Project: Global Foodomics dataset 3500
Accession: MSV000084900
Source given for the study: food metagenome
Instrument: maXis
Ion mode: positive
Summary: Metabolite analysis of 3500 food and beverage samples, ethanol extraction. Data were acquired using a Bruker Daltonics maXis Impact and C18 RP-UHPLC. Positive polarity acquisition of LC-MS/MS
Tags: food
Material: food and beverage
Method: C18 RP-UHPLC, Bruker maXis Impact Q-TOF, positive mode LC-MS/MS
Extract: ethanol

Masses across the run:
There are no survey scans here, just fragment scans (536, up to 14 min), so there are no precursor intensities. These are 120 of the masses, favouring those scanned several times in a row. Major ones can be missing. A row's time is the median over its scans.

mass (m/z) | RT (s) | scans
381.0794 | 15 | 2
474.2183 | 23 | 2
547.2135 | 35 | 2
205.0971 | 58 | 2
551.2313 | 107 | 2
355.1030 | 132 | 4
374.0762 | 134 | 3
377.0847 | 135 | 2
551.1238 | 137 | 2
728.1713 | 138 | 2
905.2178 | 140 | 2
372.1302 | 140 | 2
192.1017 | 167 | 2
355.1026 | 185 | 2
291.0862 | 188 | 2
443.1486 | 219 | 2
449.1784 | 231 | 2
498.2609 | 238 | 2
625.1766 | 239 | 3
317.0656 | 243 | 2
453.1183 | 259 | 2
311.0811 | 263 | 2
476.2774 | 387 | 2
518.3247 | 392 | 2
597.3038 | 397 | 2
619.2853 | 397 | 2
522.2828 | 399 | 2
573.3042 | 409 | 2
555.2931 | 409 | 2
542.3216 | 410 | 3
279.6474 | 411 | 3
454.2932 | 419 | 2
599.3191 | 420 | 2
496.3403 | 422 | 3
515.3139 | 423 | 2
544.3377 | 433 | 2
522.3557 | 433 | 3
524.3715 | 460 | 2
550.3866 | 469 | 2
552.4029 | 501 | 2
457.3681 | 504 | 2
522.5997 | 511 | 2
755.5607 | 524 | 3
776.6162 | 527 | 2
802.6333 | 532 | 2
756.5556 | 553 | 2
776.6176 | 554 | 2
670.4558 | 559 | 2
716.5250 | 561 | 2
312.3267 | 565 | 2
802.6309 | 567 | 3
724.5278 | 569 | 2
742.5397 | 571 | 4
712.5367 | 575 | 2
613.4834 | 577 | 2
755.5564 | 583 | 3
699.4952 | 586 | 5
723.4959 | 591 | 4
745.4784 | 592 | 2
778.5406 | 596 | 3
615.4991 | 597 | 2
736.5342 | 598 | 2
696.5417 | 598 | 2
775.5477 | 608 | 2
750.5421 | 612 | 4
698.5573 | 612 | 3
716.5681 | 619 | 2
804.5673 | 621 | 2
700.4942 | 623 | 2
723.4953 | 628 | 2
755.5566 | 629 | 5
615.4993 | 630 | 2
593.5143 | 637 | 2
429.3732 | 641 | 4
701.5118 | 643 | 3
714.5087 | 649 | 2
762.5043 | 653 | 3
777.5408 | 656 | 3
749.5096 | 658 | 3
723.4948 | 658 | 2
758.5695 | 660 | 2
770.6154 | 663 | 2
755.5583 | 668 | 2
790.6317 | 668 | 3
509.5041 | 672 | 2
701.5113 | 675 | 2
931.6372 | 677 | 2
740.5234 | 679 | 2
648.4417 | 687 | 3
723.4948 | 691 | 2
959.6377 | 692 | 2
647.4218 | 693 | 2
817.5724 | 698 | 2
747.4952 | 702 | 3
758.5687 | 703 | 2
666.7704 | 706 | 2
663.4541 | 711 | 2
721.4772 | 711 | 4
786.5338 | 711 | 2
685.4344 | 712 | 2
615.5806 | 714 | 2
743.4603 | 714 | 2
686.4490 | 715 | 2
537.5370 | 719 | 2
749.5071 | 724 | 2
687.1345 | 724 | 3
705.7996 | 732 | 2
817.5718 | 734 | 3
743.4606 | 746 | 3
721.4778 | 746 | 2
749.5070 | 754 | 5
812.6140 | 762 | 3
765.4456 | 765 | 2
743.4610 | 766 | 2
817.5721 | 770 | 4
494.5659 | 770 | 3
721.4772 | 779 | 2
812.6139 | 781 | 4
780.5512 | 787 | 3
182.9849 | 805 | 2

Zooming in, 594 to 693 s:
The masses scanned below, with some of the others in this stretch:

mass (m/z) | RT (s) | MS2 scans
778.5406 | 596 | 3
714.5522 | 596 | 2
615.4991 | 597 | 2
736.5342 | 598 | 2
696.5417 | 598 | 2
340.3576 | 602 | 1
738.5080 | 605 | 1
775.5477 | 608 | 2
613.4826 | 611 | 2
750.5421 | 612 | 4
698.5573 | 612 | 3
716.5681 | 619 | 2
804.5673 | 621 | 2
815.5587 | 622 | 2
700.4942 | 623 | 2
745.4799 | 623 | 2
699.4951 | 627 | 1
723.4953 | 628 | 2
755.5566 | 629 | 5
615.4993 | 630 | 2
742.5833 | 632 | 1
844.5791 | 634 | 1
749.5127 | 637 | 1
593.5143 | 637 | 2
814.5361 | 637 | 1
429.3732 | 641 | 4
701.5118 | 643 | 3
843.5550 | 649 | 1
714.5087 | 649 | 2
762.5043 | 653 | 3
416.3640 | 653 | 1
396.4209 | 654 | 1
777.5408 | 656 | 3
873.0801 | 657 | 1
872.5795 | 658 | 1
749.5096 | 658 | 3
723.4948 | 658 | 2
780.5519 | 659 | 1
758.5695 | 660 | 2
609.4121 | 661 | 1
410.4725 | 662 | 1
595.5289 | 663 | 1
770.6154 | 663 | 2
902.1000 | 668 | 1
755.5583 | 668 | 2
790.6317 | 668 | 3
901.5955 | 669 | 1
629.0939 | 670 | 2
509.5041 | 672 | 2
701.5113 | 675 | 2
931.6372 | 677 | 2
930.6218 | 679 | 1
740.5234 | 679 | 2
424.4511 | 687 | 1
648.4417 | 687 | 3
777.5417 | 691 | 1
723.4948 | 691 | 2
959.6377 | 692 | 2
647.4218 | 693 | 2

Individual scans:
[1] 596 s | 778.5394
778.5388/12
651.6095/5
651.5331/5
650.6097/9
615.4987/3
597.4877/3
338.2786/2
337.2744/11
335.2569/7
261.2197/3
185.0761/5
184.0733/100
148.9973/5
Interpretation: Level 3: PC 36:6 | C44H76NO8P | [M+H]+. Only the total of carbons and double bonds is known.
Annotated peaks: 778.5388 = precursor | 651.5331 = C43H71O4+ (loss of CH6NO4P) | 337.2744 = C21H37O3+ | 335.2569 = C21H35O3+ | 184.0733 = C5H15NO4P+

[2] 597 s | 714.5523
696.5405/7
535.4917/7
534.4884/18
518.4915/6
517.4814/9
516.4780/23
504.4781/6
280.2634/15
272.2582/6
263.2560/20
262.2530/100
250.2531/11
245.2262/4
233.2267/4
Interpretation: Tentatively the lipid HexCer 34:2;O3 (C40H75NO9, [M+H]+). Confidence 0.53.
Annotated peaks: 696.5405 = C40H74NO8+ (loss of H2O) | 534.4884 = C34H64NO3+ (loss of C6H12O6) | 518.4915 = C34H64NO2+ (loss of C6H12O7) | 516.4780 = C34H62NO2+ (loss of C6H14O7) | 504.4781 = C33H62NO2+ | 280.2634 = C18H34NO+ | 272.2582 = C16H34NO2+ | 262.2530 = C18H32N+ | 250.2531 = C17H32N+ | 245.2262 = C18H29+ | 233.2267 = C17H29+

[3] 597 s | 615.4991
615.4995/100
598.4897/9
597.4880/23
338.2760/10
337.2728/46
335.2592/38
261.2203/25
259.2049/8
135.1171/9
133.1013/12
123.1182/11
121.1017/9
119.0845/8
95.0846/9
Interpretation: Tentative composition C39H67O5+.
Annotated peaks: 615.4995 = precursor | 597.4880 = C39H65O4+ (loss of H2O) | 337.2728 = C21H37O3+ | 261.2203 = C18H29O+ | 259.2049 = C18H27O+ | 135.1171 = C10H15+ | 133.1013 = C10H13+ | 121.1017 = C9H13+ | 119.0845 = C9H11+ | 95.0846 = C7H11+

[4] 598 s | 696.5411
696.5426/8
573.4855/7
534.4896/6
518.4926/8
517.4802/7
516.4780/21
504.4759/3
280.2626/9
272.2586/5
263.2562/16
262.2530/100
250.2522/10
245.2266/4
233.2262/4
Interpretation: Elutes with scan 2, and the two masses fit one molecule, C40H75NO9, as [M+H]+ there and [M+H-H2O]+ here. So this ion is probably C40H74NO8+.
Annotated peaks: 696.5426 = precursor | 573.4855 = C37H65O4+ (loss of C3H9NO4) | 534.4896 = C34H64NO3+ (loss of C6H10O5) | 518.4926 = C34H64NO2+ (loss of C6H10O6) | 516.4780 = C34H62NO2+ (loss of C6H12O6) | 280.2626 = C18H34NO+ | 272.2586 = C16H34NO2+ | 262.2530 = C18H32N+ | 250.2522 = C17H32N+ | 245.2266 = C18H29+

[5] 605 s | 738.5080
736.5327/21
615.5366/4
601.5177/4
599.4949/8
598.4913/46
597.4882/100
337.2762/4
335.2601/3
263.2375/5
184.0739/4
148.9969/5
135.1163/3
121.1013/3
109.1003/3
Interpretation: phosphatidylethanolamine; PE 36:5; C41H72NO8P; [M+H]+.
Annotated peaks: 615.5366 = C40H71O4+ (loss of CH2NO4P) | 597.4882 = C39H65O4+ (loss of C2H8NO4P) | 263.2375 = C18H31O+

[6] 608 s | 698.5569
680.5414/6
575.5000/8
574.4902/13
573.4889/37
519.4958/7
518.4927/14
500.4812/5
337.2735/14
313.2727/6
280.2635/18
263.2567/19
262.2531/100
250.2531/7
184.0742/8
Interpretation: Ion C40H76NO8+, likely [M+H]+ of C40H75NO8; structure open. Confidence 0.94. Class: Sphingolipids.
Annotated peaks: 573.4889 = C37H65O4+ | 518.4927 = C34H64NO2+ (loss of C6H12O6) | 500.4812 = C34H62NO+ (loss of C6H14O7) | 337.2735 = C21H37O3+ | 313.2727 = C19H37O3+ | 280.2635 = C18H34NO+ | 262.2531 = C18H32N+ | 250.2531 = C17H32N+

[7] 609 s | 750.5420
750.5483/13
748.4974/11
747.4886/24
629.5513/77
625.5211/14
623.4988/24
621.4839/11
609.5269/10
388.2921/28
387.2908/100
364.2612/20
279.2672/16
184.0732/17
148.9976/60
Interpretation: Tentative composition C43H77NO7P+. Confidence 0.82.
Annotated peaks: 750.5483 = precursor | 629.5513 = C41H73O4+ (loss of C2H4NO3P) | 623.4988 = C34H72O7P+ (loss of C9H5N) | 621.4839 = C34H70O7P+ (loss of C9H7N) | 364.2612 = C18H39NO4P+ | 279.2672 = C19H35O+ | 184.0732 = C5H15NO4P+

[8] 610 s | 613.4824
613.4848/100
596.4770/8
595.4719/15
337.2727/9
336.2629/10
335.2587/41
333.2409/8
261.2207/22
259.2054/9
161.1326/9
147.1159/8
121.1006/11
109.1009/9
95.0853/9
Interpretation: Ion C39H65O5+, likely [M+H]+ of C39H64O5; structure open. Confidence 0.95. Class: Glycerolipids.
Annotated peaks: 613.4848 = precursor | 596.4770 = C39H64O4+• | 595.4719 = C39H63O4+ (loss of H2O) | 337.2727 = C21H37O3+ | 335.2587 = C21H35O3+ | 333.2409 = C21H33O3+ | 261.2207 = C18H29O+ | 259.2054 = C18H27O+ | 161.1326 = C12H17+ | 147.1159 = C11H15+ | 121.1006 = C9H13+ | 109.1009 = C8H13+ | 95.0853 = C7H11+

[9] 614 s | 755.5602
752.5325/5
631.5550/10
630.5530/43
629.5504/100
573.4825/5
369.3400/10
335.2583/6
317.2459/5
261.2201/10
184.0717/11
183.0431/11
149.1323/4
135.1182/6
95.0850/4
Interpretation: Ion C43H80O8P+, likely [M+H]+ of C43H79O8P; structure open. Confidence 0.98.
Annotated peaks: 629.5504 = C41H73O4+ (loss of C2H7O4P) | 335.2583 = C21H35O3+ | 317.2459 = C21H33O2+ | 261.2201 = C18H29O+ | 183.0431 = C12H7O2+ | 95.0850 = C7H11+

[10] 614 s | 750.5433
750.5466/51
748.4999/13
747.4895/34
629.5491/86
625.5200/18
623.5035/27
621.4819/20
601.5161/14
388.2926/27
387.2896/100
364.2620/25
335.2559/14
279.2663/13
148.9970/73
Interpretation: Tentative composition C43H77NO7P+. Confidence 0.82. Class: Glycerophospholipids.
Annotated peaks: 750.5466 = precursor | 629.5491 = C41H73O4+ (loss of C2H4NO3P) | 625.5200 = C41H69O4+ (loss of C2H8NO3P) | 623.5035 = C41H67O4+ | 601.5161 = C39H69O4+ (loss of C4H8NO3P) | 387.2896 = C25H39O3+

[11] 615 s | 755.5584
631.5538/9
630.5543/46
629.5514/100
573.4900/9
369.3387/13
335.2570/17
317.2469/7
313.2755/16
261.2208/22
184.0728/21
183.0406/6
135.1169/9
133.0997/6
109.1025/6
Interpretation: Ion C43H80O8P+, likely [M+H]+ of C43H79O8P; structure open. Confidence 0.96. Class: Glycerophospholipids.
Annotated peaks: 629.5514 = C41H73O4+ (loss of C2H7O4P) | 335.2570 = C21H35O3+ | 317.2469 = C21H33O2+ | 261.2208 = C18H29O+ | 183.0406 = C5H12O5P+ | 135.1169 = C10H15+

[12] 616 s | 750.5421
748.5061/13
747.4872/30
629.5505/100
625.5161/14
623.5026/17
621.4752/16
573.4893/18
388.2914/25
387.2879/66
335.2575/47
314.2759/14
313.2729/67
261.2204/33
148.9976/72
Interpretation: Tentative composition C43H77NO7P+. Confidence 0.82. Class: Glycerophospholipids.
Annotated peaks: 629.5505 = C41H73O4+ (loss of C2H4NO3P) | 621.4752 = C40H63NO4+• | 387.2879 = C25H39O3+ | 335.2575 = C21H35O3+ | 313.2729 = C19H37O3+ | 261.2204 = C18H29O+

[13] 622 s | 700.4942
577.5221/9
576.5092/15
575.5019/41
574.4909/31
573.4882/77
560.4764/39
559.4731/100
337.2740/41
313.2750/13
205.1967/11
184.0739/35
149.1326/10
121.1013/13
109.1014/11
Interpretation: Tentative composition C38H71NO8P+. Confidence 0.86. Class: Glycerophospholipids. This scan alone may not settle the call.
Annotated peaks: 575.5019 = C37H67O4+ (loss of CH4NO4P) | 573.4882 = C37H65O4+ (loss of CH6NO4P) | 559.4731 = C36H63O4+ (loss of C2H8NO4P) | 337.2740 = C21H37O3+ | 313.2750 = C22H35N+• | 184.0739 = C5H15NO4P+ | 149.1326 = C11H17+ | 121.1013 = C9H13+ | 109.1014 = C8H13+

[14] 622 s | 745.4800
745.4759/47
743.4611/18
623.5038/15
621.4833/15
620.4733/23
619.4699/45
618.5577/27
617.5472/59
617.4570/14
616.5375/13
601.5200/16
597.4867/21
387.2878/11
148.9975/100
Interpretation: Tentative composition C41H71NaO8P+. Confidence 0.52.
Annotated peaks: 745.4759 = precursor | 621.4833 = C39H66NaO4+ (loss of C2H5O4P) | 601.5200 = C39H69O4+ (loss of C2H2NaO4P) | 148.9975 = C2H7NaO4P+

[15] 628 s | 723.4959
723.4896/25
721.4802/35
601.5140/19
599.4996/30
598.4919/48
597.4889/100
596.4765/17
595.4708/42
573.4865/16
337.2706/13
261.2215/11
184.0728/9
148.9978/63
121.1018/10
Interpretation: Tentative composition C39H73NaO8P+. Another ion of the same compound would help confirm this. Confidence 0.89.
Annotated peaks: 723.4896 = precursor | 601.5140 = C37H70NaO4+ (loss of C2H3O4P) | 599.4996 = C37H68NaO4+ (loss of C2H5O4P) | 337.2706 = C19H38NaO3+ | 261.2215 = C18H29O+ | 148.9978 = C2H7NaO4P+ | 121.1018 = C9H13+

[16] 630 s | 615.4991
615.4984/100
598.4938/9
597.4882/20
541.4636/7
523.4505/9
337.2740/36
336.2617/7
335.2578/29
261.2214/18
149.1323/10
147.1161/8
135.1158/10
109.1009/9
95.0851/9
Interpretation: Tentative composition C39H67O5+.
Annotated peaks: 615.4984 = precursor | 597.4882 = C39H65O4+ (loss of H2O) | 523.4505 = C36H59O2+ (loss of C3H8O3) | 337.2740 = C21H37O3+ | 335.2578 = C21H35O3+ | 261.2214 = C18H29O+ | 149.1323 = C11H17+ | 147.1161 = C11H15+ | 135.1158 = C10H15+ | 109.1009 = C8H13+ | 95.0851 = C7H11+

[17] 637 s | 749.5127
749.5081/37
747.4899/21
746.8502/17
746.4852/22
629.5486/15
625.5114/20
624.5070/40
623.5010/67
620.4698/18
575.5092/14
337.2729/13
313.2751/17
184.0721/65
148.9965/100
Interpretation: Precursor loses C5H7NO3 to 620.4698.

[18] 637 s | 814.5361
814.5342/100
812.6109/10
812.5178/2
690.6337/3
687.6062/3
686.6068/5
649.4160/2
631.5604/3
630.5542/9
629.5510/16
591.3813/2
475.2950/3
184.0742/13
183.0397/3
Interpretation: Tentative composition C45H78NNaO8P+.

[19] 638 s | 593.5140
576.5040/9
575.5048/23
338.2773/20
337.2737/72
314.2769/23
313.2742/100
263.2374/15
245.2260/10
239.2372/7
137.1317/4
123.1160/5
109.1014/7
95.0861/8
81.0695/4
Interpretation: Tentative composition C37H69O5+.
Annotated peaks: 575.5048 = C37H67O4+ (loss of H2O) | 337.2737 = C21H37O3+ | 313.2742 = C19H37O3+ | 263.2374 = C18H31O+ | 245.2260 = C18H29+ | 239.2372 = C16H31O+ | 137.1317 = C10H17+ | 123.1160 = C9H15+ | 109.1014 = C8H13+ | 95.0861 = C7H11+ | 81.0695 = C6H9+

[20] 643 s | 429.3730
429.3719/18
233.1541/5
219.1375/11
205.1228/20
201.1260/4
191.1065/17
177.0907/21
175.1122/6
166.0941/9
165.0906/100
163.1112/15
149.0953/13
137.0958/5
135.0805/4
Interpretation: The ion is C29H49O2+. Confidence 0.96. Class: Prenol lipids.
Annotated peaks: 429.3719 = precursor | 233.1541 = C15H21O2+ (loss of C14H28) | 219.1375 = C14H19O2+ | 205.1228 = C13H17O2+ | 191.1065 = C12H15O2+ | 177.0907 = C11H13O2+ | 175.1122 = C12H15O+ | 165.0906 = C10H13O2+ | 163.1112 = C11H15O+ | 149.0953 = C10H13O+ | 137.0958 = C9H13O+

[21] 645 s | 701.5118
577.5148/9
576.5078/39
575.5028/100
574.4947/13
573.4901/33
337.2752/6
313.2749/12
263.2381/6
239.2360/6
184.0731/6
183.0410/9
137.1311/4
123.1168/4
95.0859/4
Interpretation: Tentatively 1-palmitoyl-2-linoleoyl-glycero-3-phosphoethanol, CCCCCC=CCC=CCCCCCCCC(=O)OC(COC(=O)CCCCCCCCCCCCCCC)COP(=O)(O)OCC or a related isomer (C39H73O8P, [M+H]+). Confidence 0.55. Class: Glycerophospholipids.
Annotated peaks: 575.5028 = C37H67O4+ (loss of C2H7O4P) | 239.2360 = C16H31O+ | 183.0410 = C5H12O5P+ | 123.1168 = C9H15+ | 95.0859 = C7H11+

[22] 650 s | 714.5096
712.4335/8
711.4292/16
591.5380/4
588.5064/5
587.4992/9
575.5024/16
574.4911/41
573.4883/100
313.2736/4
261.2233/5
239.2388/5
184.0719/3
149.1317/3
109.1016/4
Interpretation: Level 3: PE 34:3 | C39H72NO8P | [M+H]+. Only the total of carbons and double bonds is known.
Annotated peaks: 575.5024 = C37H67O4+ (loss of C2H6NO4P) | 573.4883 = C37H65O4+ (loss of C2H8NO4P) | 313.2736 = C19H37O3+

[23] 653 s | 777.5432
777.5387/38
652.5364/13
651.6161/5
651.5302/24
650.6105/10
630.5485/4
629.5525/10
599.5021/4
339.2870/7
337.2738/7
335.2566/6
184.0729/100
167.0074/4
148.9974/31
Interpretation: Tentative composition C40H78N2O10P+. This scan alone may not settle the call. Confidence 0.50.
Annotated peaks: 337.2738 = C21H37O3+ | 335.2566 = C21H35O3+ | 184.0729 = C5H15NO4P+

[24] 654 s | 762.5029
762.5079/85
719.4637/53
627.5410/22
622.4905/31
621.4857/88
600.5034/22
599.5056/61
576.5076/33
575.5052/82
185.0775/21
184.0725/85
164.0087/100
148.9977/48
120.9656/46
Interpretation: The ion is C41H74NNaO8P+. Confidence 0.95. Class: Glycerophospholipids.
Annotated peaks: 762.5079 = precursor | 719.4637 = C39H69NaO8P+ (loss of C2H5N) | 164.0087 = C2H8NNaO4P+ | 148.9977 = C2H7NaO4P+

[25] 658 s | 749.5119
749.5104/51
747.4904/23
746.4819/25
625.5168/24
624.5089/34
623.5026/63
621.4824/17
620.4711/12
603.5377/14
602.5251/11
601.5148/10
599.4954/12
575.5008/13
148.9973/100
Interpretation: Ion C41H75NaO8P+, likely [M+Na]+ of C41H75O8P; structure open. Confidence 0.90.
Annotated peaks: 749.5104 = precursor | 625.5168 = C39H70NaO4+ (loss of C2H5O4P) | 601.5148 = C37H70NaO4+ (loss of C4H5O4P) | 148.9973 = C2H7NaO4P+

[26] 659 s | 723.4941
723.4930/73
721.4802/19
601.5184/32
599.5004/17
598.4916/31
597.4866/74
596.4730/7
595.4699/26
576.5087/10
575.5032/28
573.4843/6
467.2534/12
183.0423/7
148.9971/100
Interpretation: Tentatively CCCCCC=CCC=CCCCCCCCC(=O)OCC(COP(=O)(O)OCC)OC(=O)CCCCCCCCCCCCCCC or a related isomer (C39H73O8P, [M+Na]+). Confidence 0.52. Class: Glycerophospholipids. Another ion of the same compound would help confirm this.
Annotated peaks: 723.4930 = precursor | 601.5184 = C37H70NaO4+ (loss of C2H3O4P) | 599.5004 = C37H68NaO4+ (loss of C2H5O4P) | 575.5032 = C37H67O4+ (loss of C2H6NaO4P) | 573.4843 = C35H66NaO4+ (loss of C4H7O4P) | 467.2534 = C23H41NaO6P+ | 148.9971 = C2H7NaO4P+

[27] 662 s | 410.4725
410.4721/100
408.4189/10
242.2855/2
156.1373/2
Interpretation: Tentative composition C28H60N+. This scan alone may not settle the call.

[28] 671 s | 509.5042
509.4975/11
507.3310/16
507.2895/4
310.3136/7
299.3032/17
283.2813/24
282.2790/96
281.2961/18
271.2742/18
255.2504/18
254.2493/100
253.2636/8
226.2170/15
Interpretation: The ion is C32H65N2O2+. This scan alone may not settle the call.

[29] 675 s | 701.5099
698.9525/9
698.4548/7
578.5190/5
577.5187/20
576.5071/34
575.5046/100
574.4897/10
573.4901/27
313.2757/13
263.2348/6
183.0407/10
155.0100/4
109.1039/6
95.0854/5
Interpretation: Ion C39H74O8P+, likely [M+H]+ of C39H73O8P; structure open. This scan alone may not settle the call. Confidence 0.76.
Possible structures for C39H73O8P [M+H]+ (probability): 1-palmitoyl-2-linoleoyl-glycero-3-phosphoethanol, CCCCCC=CCC=CCCCCCCCC(=O)OC(COC(=O)CCCCCCCCCCCCCCC)COP(=O)(O)OCC 0.28 | CCCCCC=CCC=CCCCCCCCC(=O)OCC(COP(=O)(O)OCC)OC(=O)CCCCCCCCCCCCCCC 0.10 | other 0.62
Annotated peaks: 577.5187 = C37H69O4+ (loss of C2H5O4P) | 575.5046 = C37H67O4+ (loss of C2H7O4P) | 183.0407 = C5H12O5P+ | 155.0100 = C3H8O5P+ | 95.0854 = C7H11+

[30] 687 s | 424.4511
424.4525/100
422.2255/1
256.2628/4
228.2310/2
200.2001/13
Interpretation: Tentatively N-hexadecyldodecanamide, CCCCCCCCCCCCCCCCNC(=O)CCCCCCCCCCC or a related isomer (C28H57NO, [M+H]+). Confidence 0.52.
Annotated peaks: 424.4525 = precursor | 256.2628 = C16H34NO+ (loss of C12H24) | 228.2310 = C14H30NO+ (loss of C14H28) | 200.2001 = C12H26NO+

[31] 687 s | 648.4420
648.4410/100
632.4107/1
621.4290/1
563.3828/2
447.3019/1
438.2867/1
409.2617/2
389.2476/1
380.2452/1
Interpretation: Tentative composition C39H63NNaO3S+. This scan alone may not settle the call. Confidence 0.70.
Annotated peaks: 648.4410 = precursor | 632.4107 = C38H59NNaO3S+ (loss of CH4) | 621.4290 = C38H62NaO3S+ (loss of HCN) | 389.2476 = C22H38NaO2S+

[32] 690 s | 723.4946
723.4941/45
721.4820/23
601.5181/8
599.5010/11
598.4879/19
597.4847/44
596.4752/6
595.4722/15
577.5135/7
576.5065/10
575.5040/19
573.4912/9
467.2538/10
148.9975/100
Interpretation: Tentatively CCCCCC=CCC=CCCCCCCCC(=O)OCC(COP(=O)(O)OCC)OC(=O)CCCCCCCCCCCCCCC or a related isomer (C39H73O8P, [M+Na]+). Confidence 0.53. Class: Glycerophospholipids.
Annotated peaks: 723.4941 = precursor | 601.5181 = C37H70NaO4+ (loss of C2H3O4P) | 599.5010 = C37H68NaO4+ (loss of C2H5O4P) | 575.5040 = C37H67O4+ (loss of C2H6NaO4P) | 467.2538 = C23H41NaO6P+ | 148.9975 = C2H7NaO4P+

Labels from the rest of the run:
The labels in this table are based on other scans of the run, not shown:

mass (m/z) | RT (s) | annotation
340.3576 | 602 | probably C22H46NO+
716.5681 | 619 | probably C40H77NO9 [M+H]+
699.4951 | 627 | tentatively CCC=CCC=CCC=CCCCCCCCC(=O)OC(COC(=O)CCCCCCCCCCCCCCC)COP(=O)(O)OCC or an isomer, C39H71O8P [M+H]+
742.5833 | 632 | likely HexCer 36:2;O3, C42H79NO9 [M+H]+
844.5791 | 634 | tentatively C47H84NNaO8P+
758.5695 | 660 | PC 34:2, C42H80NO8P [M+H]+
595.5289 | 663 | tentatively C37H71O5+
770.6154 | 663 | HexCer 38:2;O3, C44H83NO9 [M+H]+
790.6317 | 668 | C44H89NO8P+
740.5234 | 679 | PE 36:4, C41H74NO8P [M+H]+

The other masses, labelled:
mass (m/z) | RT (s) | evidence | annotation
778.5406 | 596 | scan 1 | PC 36:6, C44H76NO8P [M+H]+
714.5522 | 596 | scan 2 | tentatively HexCer 34:2;O3, C40H75NO9 [M+H]+
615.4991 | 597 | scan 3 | tentatively C39H67O5+
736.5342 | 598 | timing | probably [M+Na]+ of the molecule that gives 714.5522 (tentatively HexCer 34:2;O3)
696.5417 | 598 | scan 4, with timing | probably [M+H-H2O]+ of the molecule that gives 714.5522 (tentatively HexCer 34:2;O3)
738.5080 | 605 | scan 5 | PE 36:5, C41H72NO8P [M+H]+
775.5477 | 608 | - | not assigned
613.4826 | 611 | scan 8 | probably C39H64O5 [M+H]+
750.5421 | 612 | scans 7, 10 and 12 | tentatively C43H77NO7P+
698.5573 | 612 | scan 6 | probably C40H75NO8 [M+H]+
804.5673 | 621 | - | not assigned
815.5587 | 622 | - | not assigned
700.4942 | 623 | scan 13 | tentatively C38H71NO8P+
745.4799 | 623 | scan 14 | tentatively C41H71NaO8P+
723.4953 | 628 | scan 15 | tentatively C39H73NaO8P+
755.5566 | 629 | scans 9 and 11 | probably C43H79O8P [M+H]+
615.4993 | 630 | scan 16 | tentatively C39H67O5+
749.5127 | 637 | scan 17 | not assigned
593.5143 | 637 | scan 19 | tentatively C37H69O5+
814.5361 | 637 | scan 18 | tentatively C45H78NNaO8P+
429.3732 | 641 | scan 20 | C29H49O2+
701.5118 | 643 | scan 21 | tentatively 1-palmitoyl-2-linoleoyl-glycero-3-phosphoethanol or an isomer, C39H73O8P [M+H]+
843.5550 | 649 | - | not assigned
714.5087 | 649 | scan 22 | PE 34:3, C39H72NO8P [M+H]+
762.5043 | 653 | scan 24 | C41H74NNaO8P+
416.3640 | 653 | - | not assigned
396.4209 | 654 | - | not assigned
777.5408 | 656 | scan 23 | tentatively C40H78N2O10P+
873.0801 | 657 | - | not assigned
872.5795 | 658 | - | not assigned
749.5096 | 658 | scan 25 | probably C41H75O8P [M+Na]+
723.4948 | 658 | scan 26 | tentatively CCCCCC=CCC=CCCCCCCCC(=O)OCC(COP(=O)(O)OCC)OC(=O)CCCCCCCCCCCCCCC or an isomer, C39H73O8P [M+Na]+
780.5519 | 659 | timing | probably [M+Na]+ of the molecule that gives 758.5695 (PC 34:2)
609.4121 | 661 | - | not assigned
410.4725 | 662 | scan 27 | tentatively C28H60N+
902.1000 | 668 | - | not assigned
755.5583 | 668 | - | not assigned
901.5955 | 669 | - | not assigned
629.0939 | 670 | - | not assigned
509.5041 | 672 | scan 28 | probably C32H65N2O2+
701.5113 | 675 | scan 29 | probably C39H73O8P [M+H]+
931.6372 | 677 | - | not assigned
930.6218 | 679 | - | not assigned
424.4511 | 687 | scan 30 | tentatively N-hexadecyldodecanamide or an isomer, C28H57NO [M+H]+
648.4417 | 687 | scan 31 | tentatively C39H63NNaO3S+
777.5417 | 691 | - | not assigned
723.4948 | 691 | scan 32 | tentatively CCCCCC=CCC=CCCCCCCCC(=O)OCC(COP(=O)(O)OCC)OC(=O)CCCCCCCCCCCCCCC or an isomer, C39H73O8P [M+Na]+
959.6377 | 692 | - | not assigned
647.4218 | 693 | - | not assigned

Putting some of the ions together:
- At 596 s, 3 masses probably come from one molecule, tentatively HexCer 34:2;O3 (C40H75NO9): 714.5522 [M+H]+, 736.5342 [M+Na]+ and 696.5417 [M+H-H2O]+.
- At 660 s, 2 masses probably come from one molecule, PC 34:2 (C42H80NO8P): 758.5695 [M+H]+ and 780.5519 [M+Na]+.